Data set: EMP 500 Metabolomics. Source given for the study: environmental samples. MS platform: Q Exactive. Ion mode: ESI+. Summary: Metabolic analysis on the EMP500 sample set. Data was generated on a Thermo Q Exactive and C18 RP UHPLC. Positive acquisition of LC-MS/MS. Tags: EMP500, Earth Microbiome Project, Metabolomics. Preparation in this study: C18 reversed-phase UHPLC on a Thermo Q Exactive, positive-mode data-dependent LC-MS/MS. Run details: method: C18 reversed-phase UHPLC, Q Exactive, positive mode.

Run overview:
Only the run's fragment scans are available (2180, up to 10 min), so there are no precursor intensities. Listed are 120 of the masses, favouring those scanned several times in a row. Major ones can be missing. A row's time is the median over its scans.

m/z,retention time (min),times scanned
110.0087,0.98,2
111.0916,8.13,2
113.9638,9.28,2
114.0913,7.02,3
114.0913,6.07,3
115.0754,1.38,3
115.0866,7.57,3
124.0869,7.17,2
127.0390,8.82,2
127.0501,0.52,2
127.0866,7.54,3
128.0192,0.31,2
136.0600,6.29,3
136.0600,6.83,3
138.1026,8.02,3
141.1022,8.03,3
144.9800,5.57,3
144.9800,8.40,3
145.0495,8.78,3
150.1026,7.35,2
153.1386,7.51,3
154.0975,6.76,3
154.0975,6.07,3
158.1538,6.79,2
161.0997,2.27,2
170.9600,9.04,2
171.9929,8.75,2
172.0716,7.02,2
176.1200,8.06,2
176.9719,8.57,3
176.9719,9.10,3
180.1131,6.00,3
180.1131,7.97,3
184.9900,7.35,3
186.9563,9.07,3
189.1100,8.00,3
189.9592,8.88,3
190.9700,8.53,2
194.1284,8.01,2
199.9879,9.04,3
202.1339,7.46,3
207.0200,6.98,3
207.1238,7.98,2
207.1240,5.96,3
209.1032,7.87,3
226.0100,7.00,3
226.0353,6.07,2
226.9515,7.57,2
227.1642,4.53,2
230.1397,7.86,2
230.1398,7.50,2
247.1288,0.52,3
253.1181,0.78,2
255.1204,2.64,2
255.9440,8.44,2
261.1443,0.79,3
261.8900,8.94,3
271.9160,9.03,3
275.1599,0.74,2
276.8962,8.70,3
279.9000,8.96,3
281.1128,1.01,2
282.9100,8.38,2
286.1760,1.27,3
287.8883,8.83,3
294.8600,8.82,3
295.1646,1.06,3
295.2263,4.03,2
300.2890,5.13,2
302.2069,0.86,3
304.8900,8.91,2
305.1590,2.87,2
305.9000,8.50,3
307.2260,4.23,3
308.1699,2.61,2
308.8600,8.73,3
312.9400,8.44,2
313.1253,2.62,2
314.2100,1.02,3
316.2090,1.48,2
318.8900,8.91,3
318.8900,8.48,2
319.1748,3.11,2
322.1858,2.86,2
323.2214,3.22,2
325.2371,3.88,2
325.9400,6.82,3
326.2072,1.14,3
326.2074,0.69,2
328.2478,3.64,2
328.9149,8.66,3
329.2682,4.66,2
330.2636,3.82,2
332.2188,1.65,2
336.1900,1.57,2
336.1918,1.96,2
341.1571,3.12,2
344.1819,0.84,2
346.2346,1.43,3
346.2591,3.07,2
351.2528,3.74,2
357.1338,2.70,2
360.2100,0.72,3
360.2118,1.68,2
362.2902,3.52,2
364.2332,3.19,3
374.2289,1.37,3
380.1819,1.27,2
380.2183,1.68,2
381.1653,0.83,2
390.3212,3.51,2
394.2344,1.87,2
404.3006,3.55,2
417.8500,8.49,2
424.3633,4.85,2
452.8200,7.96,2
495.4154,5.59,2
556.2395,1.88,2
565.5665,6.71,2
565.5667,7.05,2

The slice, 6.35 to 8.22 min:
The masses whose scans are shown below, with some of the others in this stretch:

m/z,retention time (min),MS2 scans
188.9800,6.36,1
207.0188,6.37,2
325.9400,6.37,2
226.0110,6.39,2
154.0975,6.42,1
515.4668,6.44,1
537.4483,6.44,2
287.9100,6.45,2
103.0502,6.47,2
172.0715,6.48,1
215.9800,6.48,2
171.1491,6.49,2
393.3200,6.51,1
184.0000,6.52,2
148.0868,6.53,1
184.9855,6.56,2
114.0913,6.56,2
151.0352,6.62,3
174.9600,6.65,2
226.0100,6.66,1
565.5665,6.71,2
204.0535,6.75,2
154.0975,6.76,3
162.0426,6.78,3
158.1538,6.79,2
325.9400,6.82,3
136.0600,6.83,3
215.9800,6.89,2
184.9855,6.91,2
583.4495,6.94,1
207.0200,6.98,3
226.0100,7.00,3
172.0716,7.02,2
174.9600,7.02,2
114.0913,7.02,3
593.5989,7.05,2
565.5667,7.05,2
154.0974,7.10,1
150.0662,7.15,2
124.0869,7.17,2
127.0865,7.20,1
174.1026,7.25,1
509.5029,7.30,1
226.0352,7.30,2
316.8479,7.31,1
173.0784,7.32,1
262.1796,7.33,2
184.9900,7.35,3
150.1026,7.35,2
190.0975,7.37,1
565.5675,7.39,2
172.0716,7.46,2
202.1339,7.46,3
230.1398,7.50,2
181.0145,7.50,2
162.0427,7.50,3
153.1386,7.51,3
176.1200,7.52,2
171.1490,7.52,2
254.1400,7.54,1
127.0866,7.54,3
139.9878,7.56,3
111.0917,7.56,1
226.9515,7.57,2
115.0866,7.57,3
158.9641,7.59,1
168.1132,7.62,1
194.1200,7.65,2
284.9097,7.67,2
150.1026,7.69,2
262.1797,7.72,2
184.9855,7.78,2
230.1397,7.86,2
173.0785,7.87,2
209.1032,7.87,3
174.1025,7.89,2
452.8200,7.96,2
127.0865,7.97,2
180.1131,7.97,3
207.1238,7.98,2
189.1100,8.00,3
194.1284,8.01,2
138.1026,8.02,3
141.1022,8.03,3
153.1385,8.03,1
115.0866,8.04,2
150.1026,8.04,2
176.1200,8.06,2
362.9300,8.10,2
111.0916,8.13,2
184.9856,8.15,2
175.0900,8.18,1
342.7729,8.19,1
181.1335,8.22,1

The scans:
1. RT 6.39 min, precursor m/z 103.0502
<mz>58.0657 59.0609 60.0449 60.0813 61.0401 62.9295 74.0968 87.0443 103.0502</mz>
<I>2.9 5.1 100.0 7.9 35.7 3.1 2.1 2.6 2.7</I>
[M+H]+ of C3H6N2O2, probably Acetylurea, CC(=O)NC(N)=O.
Peaks: 103.0502 C3H7N2O2+ precursor; 60.0449 C2H6NO+ (HNCO lost); 59.0609 C2H7N2+ (CO2 lost)
Ranked candidates for C3H6N2O2 [M+H]+: Acetylurea, CC(=O)NC(N)=O: 80%; something else: 20%

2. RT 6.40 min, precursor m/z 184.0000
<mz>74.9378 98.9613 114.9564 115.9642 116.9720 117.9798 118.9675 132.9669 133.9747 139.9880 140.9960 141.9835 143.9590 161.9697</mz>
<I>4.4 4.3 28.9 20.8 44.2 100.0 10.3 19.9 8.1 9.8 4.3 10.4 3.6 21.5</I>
Likely inorganic or metal-containing ion.

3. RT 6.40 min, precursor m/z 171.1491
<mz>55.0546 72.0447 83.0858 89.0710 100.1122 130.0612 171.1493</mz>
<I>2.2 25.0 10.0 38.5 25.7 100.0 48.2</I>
Likely formula C9H18N2O ([M+H]+, ion C9H19N2O+).

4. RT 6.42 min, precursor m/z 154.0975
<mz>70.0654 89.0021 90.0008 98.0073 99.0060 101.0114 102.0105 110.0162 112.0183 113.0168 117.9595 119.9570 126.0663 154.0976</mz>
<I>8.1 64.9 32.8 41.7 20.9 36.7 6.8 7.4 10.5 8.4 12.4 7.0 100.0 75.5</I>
Likely formula C7H11N3O ([M+H]+, ion C7H12N3O+). Much of the strong signal is not assigned to this ion.

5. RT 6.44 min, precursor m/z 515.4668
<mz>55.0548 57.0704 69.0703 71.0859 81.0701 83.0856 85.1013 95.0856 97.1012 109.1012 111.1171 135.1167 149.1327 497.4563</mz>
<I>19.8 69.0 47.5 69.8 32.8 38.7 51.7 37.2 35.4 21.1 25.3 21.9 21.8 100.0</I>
Likely formula C31H62O5 ([M+H]+, ion C31H63O5+). Likely class: Fatty Acyls.
Peaks: 497.4563 C31H61O4+ (H2O lost); 149.1327 C11H17+; 135.1167 C10H15+; 111.1171 C8H15+; 109.1012 C8H13+; 97.1012 C7H13+; 95.0856 C7H11+; 85.1013 C6H13+; 83.0856 C6H11+; 81.0701 C6H9+; 71.0859 C5H11+; 69.0703 C5H9+; 57.0704 C4H9+; 55.0548 C4H7+

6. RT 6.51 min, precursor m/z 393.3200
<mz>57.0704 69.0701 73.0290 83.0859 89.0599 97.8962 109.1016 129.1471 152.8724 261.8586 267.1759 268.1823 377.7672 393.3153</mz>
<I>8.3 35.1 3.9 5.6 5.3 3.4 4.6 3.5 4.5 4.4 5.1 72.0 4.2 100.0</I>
Low-mass fragments fit 109.1016 C8H13+, 89.0599 C4H9O2+, 83.0859 C6H11+, 73.0290 C3H5O2+, 69.0701 C5H9+, 57.0704 C4H9+.

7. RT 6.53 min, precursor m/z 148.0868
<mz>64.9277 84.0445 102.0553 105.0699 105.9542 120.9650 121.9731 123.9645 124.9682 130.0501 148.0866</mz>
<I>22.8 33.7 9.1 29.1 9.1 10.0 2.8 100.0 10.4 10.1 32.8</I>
The ion is C8H10N3+. This scan alone may not settle the call. Much of the strong signal is not assigned to this ion.

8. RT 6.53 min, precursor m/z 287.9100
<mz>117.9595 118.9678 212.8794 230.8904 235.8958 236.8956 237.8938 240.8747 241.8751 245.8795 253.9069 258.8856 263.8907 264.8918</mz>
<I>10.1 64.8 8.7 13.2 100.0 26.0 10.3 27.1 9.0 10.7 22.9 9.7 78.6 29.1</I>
Likely inorganic or metal-containing ion.

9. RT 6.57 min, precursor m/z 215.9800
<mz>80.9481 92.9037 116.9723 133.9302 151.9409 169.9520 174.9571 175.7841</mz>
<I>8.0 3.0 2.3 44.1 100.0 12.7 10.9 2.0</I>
Likely inorganic or metal-containing ion.

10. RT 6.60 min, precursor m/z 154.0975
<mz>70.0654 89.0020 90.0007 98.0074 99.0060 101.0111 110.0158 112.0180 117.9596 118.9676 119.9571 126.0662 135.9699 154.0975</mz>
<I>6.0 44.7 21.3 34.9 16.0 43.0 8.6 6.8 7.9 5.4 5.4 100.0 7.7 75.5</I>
Likely formula C7H11N3O ([M+H]+, ion C7H12N3O+).

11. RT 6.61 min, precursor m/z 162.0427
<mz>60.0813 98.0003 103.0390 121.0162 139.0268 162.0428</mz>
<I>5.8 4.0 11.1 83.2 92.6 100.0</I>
Likely calcium adduct ion: CaC2H10N4O2+.

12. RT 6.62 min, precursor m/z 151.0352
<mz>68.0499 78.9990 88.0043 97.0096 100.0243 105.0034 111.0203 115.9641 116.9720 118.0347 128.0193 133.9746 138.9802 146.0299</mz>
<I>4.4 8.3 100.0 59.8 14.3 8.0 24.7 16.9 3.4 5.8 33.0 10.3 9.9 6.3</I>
Likely magnesium adduct ion: MgC5H7N2O2+. This scan alone may not settle the call.

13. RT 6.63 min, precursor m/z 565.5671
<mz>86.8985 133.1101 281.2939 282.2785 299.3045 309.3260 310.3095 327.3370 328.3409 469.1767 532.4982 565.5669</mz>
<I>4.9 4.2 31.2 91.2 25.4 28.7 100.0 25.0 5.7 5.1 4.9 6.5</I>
Likely N-[2-(hexadecanoylamino)ethyl]octadecanamide, CCCCCCCCCCCCCCCCCC(=O)NCCNC(=O)CCCCCCCCCCCCCCC or a close isomer (C36H72N2O2, [M+H]+). Likely class: Fatty Acyls.
Peaks: 565.5669 C36H73N2O2+ precursor; 327.3370 C20H43N2O+; 310.3095 C20H40NO+; 309.3260 C20H41N2+; 299.3045 C18H39N2O+; 282.2785 C18H36NO+; 281.2939 C18H37N2+

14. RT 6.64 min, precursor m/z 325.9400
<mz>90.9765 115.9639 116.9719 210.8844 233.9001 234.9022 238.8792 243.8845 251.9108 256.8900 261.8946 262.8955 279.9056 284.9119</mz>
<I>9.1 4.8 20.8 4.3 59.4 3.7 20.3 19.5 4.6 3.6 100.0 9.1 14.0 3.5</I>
Likely inorganic or metal-containing ion.

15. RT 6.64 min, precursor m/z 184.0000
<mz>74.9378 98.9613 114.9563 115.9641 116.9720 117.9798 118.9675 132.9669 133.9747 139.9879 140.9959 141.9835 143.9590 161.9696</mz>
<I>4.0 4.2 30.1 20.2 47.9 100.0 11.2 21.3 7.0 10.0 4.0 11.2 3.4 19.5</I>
Likely inorganic or metal-containing ion.

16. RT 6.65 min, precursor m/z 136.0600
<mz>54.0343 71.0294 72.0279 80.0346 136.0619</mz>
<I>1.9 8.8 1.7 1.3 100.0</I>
Ion formula probably C5H6N5+.

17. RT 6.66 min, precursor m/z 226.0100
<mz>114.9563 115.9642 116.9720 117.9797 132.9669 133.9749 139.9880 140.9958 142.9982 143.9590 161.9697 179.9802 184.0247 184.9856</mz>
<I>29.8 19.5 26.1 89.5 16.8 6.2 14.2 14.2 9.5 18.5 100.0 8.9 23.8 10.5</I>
Likely inorganic or metal-containing ion.

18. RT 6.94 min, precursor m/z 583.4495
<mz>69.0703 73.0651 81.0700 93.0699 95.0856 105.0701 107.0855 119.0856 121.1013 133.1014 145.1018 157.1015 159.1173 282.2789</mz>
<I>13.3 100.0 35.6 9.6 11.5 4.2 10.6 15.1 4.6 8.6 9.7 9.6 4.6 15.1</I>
The ion is C41H59O2+. Likely class: Prenol lipids.
Peaks: 159.1173 C12H15+; 157.1015 C12H13+; 145.1018 C11H13+; 133.1014 C10H13+; 121.1013 C9H13+; 119.0856 C9H11+; 107.0855 C8H11+; 105.0701 C8H9+; 95.0856 C7H11+; 93.0699 C7H9+; 81.0700 C6H9+; 73.0651 C4H9O+; 69.0703 C5H9+

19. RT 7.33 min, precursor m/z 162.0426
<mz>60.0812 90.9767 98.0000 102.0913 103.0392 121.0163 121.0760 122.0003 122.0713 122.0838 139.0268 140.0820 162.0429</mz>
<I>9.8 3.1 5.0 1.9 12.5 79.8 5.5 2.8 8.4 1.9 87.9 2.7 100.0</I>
Unassigned.

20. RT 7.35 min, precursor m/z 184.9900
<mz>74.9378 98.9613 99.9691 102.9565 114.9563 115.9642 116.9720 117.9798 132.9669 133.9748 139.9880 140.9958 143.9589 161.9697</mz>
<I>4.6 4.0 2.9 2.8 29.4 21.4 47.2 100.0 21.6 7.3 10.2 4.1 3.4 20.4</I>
Likely inorganic or metal-containing ion.

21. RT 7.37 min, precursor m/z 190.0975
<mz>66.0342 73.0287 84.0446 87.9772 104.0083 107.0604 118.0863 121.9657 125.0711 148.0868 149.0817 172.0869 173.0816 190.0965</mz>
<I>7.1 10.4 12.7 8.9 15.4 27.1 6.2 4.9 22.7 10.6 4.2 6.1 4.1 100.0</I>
Ion formula probably C10H12N3O+.
Peaks: 190.0965 C10H12N3O+ precursor; 172.0869 C10H10N3+ (H2O lost); 148.0868 C8H10N3+ (C2H2O lost); 125.0711 C6H9N2O+ (C4H3N lost); 107.0604 C6H7N2+ (C4H5NO lost); 84.0446 C4H6NO+; 66.0342 C4H4N+
Ranked candidates for C10H11N3O [M+H]+: Cc1cc(C)n2c(=O)cc(C)nc2n1 (in silico): 11%; something else: 89%

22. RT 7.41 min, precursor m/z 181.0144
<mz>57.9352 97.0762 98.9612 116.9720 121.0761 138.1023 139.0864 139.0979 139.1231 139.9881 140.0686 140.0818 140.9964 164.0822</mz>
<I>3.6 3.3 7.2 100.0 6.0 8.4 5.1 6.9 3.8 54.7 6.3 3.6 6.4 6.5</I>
Likely nickel adduct ion: NiC6H9N3+.

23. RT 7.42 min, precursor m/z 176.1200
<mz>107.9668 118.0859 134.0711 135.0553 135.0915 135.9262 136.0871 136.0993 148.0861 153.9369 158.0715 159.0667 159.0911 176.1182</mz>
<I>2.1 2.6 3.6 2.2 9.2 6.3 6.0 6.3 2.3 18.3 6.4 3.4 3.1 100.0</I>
The ion is C10H14N3+.

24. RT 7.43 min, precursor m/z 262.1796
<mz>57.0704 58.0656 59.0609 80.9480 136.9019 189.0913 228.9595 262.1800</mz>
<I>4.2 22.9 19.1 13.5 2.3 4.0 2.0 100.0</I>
Ion formula probably C16H24NO2+. This scan alone may not settle the call.

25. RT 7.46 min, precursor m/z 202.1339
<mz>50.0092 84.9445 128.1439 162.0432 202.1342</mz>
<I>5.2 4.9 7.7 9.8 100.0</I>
Ion formula probably C12H16N3+.

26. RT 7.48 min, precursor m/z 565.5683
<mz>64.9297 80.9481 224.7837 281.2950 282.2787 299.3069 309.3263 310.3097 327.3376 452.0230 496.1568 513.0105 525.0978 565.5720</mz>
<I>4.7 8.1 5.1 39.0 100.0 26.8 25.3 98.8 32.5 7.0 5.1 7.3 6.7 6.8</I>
Likely N-[2-(hexadecanoylamino)ethyl]octadecanamide, CCCCCCCCCCCCCCCCCC(=O)NCCNC(=O)CCCCCCCCCCCCCCC or a close isomer (C36H72N2O2, [M+H]+). Likely class: Fatty Acyls.
Peaks: 565.5720 C36H73N2O2+ precursor; 327.3376 C20H43N2O+; 310.3097 C20H40NO+; 309.3263 C20H41N2+; 299.3069 C18H39N2O+; 282.2787 C18H36NO+; 281.2950 C18H37N2+

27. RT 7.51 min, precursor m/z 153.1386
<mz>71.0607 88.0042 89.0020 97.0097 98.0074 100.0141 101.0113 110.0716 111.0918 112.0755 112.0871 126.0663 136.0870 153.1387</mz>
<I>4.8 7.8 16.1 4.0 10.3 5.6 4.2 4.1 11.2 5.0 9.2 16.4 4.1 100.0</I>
Ion formula probably C9H17N2+. This scan alone may not settle the call.

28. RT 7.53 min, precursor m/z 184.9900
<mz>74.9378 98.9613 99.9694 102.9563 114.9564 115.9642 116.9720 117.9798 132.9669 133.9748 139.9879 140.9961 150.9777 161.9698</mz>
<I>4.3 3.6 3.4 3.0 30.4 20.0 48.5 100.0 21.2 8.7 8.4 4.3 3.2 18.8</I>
Likely inorganic or metal-containing ion.

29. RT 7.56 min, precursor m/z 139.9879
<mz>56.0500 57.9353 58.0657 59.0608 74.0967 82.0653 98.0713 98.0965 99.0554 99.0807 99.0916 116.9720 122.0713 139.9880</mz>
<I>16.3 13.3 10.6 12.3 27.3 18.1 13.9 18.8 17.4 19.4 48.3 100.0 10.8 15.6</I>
No confident match or formula.

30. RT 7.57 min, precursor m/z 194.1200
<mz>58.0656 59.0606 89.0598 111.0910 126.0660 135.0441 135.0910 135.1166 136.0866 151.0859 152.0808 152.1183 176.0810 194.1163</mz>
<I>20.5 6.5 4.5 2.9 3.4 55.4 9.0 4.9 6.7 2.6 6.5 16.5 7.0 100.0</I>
Likely formula C11H15NO2 ([M+H]+, ion C11H16NO2+).
Peaks: 194.1163 C11H16NO2+ precursor; 135.1166 C10H15+ (CHNO2 lost); 135.0441 C8H7O2+ (C3H9N lost); 58.0656 C3H8N+

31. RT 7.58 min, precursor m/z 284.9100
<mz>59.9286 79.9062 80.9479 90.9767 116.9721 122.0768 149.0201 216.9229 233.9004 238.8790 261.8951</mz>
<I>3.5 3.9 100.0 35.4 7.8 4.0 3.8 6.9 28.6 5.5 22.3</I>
Likely inorganic or metal-containing ion.

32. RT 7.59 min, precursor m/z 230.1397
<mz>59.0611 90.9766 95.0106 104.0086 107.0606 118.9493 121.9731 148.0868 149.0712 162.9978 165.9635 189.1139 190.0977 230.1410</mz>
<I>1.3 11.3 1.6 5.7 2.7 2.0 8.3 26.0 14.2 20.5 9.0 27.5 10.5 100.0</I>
Ion formula probably C12H16N5+.

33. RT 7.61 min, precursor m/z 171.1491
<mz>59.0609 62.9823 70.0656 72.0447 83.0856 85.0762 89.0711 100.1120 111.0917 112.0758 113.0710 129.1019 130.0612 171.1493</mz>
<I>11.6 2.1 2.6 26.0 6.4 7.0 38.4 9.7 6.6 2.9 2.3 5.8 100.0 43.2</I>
Likely formula C9H18N2O ([M+H]+, ion C9H19N2O+).

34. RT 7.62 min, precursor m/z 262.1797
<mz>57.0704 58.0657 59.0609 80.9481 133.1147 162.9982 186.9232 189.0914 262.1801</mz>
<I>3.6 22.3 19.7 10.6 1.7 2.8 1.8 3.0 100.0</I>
The ion is C16H24NO2+. This scan alone may not settle the call.

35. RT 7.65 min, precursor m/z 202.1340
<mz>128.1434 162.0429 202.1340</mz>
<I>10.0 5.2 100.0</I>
The ion is C12H16N3+. This scan alone may not settle the call.

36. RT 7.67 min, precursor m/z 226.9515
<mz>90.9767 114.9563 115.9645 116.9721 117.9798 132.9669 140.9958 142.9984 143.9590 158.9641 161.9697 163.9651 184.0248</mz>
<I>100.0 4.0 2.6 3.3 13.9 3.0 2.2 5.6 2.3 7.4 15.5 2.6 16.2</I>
Likely salt cluster ion.

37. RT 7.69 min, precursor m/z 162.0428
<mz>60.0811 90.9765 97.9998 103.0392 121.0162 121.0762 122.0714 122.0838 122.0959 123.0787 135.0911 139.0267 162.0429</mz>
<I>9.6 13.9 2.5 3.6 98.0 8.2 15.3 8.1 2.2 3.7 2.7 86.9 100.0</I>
No confident match or formula.

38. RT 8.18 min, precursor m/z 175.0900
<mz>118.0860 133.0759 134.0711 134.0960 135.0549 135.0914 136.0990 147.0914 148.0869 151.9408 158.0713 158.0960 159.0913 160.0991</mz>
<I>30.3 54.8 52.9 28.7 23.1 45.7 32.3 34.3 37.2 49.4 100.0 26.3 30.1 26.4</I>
Unknown.

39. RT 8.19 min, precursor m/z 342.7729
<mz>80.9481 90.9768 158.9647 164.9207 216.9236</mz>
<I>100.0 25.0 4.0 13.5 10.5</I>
Likely inorganic or metal-containing ion.

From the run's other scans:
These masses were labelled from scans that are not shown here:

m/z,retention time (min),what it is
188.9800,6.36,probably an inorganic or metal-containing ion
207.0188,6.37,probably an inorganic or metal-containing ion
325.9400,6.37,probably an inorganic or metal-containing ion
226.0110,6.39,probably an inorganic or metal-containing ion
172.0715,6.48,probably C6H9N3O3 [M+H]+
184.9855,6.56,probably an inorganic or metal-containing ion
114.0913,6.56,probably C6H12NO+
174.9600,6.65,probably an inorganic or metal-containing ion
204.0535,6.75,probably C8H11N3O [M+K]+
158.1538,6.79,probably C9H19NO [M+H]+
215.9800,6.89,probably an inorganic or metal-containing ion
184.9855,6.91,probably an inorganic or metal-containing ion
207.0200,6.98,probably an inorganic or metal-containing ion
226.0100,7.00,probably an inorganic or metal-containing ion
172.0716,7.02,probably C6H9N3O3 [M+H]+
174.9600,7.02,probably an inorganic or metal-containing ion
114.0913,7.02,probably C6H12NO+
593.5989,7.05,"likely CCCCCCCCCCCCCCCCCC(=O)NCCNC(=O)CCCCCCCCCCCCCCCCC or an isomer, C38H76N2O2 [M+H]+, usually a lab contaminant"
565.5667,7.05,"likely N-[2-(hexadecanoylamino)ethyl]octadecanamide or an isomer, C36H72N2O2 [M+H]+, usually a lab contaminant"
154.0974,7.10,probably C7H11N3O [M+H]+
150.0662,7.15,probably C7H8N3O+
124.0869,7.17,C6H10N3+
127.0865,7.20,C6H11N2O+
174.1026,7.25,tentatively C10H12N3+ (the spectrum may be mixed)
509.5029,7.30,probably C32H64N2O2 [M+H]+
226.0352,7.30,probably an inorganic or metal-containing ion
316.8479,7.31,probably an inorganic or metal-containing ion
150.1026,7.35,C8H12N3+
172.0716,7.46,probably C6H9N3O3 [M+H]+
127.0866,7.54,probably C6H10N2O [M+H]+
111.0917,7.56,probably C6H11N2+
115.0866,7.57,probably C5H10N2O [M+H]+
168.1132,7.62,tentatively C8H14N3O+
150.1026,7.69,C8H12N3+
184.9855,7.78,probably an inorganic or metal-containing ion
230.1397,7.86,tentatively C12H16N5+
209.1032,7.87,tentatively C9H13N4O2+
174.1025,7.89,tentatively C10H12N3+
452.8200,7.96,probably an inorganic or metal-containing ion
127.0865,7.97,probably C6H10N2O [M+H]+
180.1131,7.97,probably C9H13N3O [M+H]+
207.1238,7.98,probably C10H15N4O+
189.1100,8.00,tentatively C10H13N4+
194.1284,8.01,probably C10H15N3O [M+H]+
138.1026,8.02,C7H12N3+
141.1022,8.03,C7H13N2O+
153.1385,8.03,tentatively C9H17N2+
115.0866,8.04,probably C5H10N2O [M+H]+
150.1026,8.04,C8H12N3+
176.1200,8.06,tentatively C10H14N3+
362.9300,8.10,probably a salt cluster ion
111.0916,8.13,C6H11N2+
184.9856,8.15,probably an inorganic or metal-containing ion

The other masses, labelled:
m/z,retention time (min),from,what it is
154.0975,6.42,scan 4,probably C7H11N3O [M+H]+ (the spectrum may be mixed)
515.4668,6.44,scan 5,probably C31H62O5 [M+H]+
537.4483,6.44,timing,probably [M+Na]+ of the molecule that gives 515.4668 (C31H62O5)
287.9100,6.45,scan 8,probably an inorganic or metal-containing ion
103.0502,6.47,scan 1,"likely Acetylurea, C3H6N2O2 [M+H]+"
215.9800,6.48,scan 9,probably an inorganic or metal-containing ion
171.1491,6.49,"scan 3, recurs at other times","probably C9H18N2O [M+H]+ (perhaps background, or a peak's tail)"
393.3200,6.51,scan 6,unknown
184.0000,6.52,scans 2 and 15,probably an inorganic or metal-containing ion
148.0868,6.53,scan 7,probably C8H10N3+ (the spectrum may be mixed)
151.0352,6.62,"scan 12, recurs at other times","probably a magnesium adduct ion (perhaps background, or a peak's tail)"
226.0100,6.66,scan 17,probably an inorganic or metal-containing ion
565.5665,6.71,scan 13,"likely N-[2-(hexadecanoylamino)ethyl]octadecanamide or an isomer, C36H72N2O2 [M+H]+, usually a lab contaminant"
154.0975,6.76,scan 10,probably C7H11N3O [M+H]+
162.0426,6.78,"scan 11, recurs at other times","probably a calcium adduct ion (perhaps background, or a peak's tail)"
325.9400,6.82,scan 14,probably an inorganic or metal-containing ion
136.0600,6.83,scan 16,tentatively C5H6N5+
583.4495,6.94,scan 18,C41H59O2+
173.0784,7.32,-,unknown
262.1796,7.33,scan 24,tentatively C16H24NO2+
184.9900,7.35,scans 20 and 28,probably an inorganic or metal-containing ion
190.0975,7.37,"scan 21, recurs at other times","tentatively C10H12N3O+ (perhaps background, or a peak's tail)"
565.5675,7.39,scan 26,"likely N-[2-(hexadecanoylamino)ethyl]octadecanamide or an isomer, C36H72N2O2 [M+H]+, usually a lab contaminant"
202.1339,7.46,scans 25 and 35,tentatively C12H16N3+
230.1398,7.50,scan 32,tentatively C12H16N5+
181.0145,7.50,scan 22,probably a nickel adduct ion
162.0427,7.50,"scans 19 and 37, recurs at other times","unknown (perhaps background, or a peak's tail)"
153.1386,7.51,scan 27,tentatively C9H17N2+
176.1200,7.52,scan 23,probably C10H14N3+
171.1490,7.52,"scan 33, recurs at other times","probably C9H18N2O [M+H]+ (perhaps background, or a peak's tail)"
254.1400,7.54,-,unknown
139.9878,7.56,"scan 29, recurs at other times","unknown (perhaps background, or a peak's tail)"
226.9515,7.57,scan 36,probably a salt cluster ion
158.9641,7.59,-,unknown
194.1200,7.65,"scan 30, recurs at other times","probably C11H15NO2 [M+H]+ (perhaps background, or a peak's tail)"
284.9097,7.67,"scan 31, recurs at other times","probably an inorganic or metal-containing ion (perhaps background, or a peak's tail)"
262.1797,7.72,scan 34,probably C16H24NO2+
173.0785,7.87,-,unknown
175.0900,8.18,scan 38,unknown
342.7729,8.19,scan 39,probably an inorganic or metal-containing ion
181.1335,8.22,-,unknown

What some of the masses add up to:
- At 6.44 min, 2 masses probably come from one molecule, C31H62O5: 515.4668 [M+H]+ and 537.4483 [M+Na]+.